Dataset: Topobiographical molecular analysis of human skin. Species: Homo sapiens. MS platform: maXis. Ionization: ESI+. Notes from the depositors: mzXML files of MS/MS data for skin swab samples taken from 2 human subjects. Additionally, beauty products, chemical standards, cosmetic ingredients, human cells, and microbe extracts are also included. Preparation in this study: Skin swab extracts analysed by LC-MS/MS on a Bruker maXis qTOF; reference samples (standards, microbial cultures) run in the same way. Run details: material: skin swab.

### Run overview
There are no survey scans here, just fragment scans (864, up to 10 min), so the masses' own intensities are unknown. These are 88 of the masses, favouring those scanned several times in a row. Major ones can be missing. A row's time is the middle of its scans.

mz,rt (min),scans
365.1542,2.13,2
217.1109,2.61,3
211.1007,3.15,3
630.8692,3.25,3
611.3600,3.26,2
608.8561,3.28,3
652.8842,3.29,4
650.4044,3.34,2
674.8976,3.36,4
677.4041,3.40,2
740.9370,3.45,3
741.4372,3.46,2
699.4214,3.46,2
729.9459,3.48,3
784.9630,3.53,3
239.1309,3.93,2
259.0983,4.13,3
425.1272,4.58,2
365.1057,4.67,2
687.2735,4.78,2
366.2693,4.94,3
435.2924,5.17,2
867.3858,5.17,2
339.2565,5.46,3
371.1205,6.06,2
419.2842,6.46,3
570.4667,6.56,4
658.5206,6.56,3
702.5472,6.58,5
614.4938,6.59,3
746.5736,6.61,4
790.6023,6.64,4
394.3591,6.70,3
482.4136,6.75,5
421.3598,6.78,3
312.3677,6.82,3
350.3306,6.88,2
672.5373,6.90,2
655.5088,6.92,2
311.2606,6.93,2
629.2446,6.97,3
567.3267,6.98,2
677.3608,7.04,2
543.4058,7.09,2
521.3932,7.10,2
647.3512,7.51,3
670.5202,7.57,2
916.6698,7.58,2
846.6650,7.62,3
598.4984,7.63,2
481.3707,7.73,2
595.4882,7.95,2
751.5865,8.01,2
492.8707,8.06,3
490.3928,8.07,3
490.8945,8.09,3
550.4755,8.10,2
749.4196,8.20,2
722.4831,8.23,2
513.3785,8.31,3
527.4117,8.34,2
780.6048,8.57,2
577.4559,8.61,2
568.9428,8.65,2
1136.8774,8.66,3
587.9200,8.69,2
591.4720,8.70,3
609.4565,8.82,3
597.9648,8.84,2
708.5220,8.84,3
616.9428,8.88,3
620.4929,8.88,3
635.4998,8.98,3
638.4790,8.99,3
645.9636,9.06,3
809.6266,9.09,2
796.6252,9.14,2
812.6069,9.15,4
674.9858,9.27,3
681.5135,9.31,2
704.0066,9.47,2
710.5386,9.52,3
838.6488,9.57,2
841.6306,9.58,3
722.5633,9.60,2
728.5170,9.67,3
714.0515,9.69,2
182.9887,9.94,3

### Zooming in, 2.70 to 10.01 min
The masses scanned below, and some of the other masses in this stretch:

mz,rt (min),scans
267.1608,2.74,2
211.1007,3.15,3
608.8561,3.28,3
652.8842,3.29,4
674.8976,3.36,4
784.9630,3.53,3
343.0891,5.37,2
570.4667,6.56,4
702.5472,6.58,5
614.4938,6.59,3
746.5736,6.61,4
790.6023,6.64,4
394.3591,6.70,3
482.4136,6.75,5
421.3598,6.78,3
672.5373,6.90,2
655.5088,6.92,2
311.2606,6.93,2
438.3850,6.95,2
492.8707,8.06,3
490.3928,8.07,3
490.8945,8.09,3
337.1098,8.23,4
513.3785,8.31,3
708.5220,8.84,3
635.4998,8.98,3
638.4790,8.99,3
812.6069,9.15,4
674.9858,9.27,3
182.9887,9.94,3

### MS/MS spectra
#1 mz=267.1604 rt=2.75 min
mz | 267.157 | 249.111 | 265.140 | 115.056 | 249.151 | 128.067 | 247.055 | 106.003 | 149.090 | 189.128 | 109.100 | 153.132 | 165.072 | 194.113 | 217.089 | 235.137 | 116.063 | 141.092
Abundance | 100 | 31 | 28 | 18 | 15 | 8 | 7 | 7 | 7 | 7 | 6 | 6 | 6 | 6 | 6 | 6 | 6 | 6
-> Ion formula probably C15H23O4+. A better scan would help confirm this.

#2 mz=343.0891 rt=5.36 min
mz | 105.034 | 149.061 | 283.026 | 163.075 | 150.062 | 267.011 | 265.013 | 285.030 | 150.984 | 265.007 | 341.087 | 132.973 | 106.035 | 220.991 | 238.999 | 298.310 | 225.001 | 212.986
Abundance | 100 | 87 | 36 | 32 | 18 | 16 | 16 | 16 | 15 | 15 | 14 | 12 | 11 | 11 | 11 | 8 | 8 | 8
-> Probably not a sample metabolite as such: calcium adduct ion, CaC14H23O5S+. (p = 0.53)

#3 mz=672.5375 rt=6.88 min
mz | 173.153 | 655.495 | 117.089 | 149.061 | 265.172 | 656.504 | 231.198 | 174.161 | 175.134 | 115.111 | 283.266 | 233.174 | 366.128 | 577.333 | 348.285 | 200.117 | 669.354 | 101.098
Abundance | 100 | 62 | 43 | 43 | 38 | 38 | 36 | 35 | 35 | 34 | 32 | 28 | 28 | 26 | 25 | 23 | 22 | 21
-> Ion formula probably C36H75NNaO8+. Another ion of the same compound would help confirm this.

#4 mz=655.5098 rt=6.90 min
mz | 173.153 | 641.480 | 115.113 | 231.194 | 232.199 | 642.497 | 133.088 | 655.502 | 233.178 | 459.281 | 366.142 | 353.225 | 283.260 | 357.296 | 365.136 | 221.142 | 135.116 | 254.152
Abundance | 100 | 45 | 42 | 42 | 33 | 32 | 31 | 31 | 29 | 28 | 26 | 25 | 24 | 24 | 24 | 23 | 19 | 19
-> Ion formula probably C36H72NaO8+. A better scan would help confirm this.

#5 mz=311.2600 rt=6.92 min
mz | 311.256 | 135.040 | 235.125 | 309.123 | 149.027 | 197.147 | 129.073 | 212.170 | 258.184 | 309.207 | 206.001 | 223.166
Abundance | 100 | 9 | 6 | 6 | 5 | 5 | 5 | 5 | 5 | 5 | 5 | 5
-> Ion formula probably C19H35O3+. A better scan would help confirm this.

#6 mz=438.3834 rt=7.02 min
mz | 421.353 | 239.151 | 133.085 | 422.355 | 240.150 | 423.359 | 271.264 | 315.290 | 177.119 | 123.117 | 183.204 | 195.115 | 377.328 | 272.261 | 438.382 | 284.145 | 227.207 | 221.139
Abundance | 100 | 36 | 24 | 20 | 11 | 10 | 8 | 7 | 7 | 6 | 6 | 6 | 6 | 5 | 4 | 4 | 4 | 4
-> Ion C23H52NO6+, likely [M+NH4]+ of C23H48O6; structure open. (p = 0.74).
Chance of each structure for C23H48O6 [M+NH4]+:
- 0.14 2-[2-[2-[2-(2-tridecoxyethoxy)ethoxy]ethoxy]ethoxy]ethanol, CCCCCCCCCCCCCOCCOCCOCCOCCOCCO
- 0.04 CC(C)CCCCCCCCCCOCCOCCOCCOCCOCCO
- 0.82 other
Peak assignments:
- 421.353 C23H49O6+ (loss of NH3)
- 377.328 C21H45O5+ (loss of C2H7NO)
- 123.117 C9H15+

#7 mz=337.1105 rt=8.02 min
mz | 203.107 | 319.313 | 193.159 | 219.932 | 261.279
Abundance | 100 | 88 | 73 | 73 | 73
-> Ion formula probably C17H21O5S+.

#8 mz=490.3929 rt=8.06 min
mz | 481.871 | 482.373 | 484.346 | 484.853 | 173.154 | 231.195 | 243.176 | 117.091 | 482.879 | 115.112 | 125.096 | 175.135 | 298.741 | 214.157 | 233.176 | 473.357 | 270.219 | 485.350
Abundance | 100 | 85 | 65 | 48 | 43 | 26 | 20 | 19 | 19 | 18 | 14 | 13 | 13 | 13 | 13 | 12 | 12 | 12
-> Ion formula probably C30H52NO4+. A better scan would help confirm this. Some main peaks are unassigned, so the spectrum may be mixed.

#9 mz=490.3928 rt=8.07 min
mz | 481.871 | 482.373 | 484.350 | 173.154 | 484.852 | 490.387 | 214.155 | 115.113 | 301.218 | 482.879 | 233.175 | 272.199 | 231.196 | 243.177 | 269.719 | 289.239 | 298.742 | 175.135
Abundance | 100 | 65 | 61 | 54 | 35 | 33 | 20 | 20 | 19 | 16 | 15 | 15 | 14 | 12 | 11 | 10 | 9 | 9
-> Ion formula probably C30H52NO4+. A better scan would help confirm this. Some main peaks are unassigned, so the spectrum may be mixed.

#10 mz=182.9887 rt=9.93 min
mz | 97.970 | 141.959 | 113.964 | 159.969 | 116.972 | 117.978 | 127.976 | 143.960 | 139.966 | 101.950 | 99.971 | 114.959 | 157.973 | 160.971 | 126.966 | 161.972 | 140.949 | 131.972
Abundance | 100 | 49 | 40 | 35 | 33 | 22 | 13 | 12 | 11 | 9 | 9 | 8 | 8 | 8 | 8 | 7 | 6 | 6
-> Reads as inorganic or metal-containing ion. (p = 0.80)

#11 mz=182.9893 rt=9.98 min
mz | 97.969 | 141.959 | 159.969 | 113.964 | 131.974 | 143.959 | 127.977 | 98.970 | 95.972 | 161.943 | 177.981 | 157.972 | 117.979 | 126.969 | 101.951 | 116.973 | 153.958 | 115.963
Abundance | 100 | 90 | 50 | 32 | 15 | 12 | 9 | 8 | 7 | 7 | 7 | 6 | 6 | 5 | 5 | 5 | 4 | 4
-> Reads as inorganic or metal-containing ion. (p = 0.80)

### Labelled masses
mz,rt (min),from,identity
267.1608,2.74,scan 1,tentatively C15H23O4+
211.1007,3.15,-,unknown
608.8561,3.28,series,"probably an ethoxylated polymer, in a series with steps of C2H4O"
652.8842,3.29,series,"probably an ethoxylated polymer, in a series with steps of C2H4O"
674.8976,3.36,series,"probably an ethoxylated polymer, in a series with steps of C2H4O"
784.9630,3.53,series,"probably an ethoxylated polymer, in a series with steps of C2H4O"
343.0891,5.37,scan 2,probably a calcium adduct ion
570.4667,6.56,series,"probably an ethoxylated polymer, in a series with steps of C2H4O"
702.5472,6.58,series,"probably an ethoxylated polymer, in a series with steps of C2H4O"
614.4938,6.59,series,"probably an ethoxylated polymer, in a series with steps of C2H4O"
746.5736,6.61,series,"probably an ethoxylated polymer, in a series with steps of C2H4O"
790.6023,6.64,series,"probably an ethoxylated polymer, in a series with steps of C2H4O"
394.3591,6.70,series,"probably an ethoxylated polymer, in a series with steps of C2H4O"
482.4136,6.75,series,"probably an ethoxylated polymer, in a series with steps of C2H4O"
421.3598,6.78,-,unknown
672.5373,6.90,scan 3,tentatively C36H75NNaO8+
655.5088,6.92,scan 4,tentatively C36H72NaO8+
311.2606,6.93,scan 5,tentatively C19H35O3+
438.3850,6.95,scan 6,"probably C23H48O6 [M+NH4]+, in a PEG-type series, so probably a contaminant"
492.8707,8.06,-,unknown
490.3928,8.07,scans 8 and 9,tentatively C30H52NO4+ (the spectrum may be mixed)
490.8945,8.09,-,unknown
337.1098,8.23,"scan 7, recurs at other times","tentatively C17H21O5S+ (perhaps background, or a peak's tail)"
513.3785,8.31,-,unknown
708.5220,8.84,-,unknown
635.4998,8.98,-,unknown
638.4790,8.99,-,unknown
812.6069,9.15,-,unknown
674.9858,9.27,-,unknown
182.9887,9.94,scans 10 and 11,probably an inorganic or metal-containing ion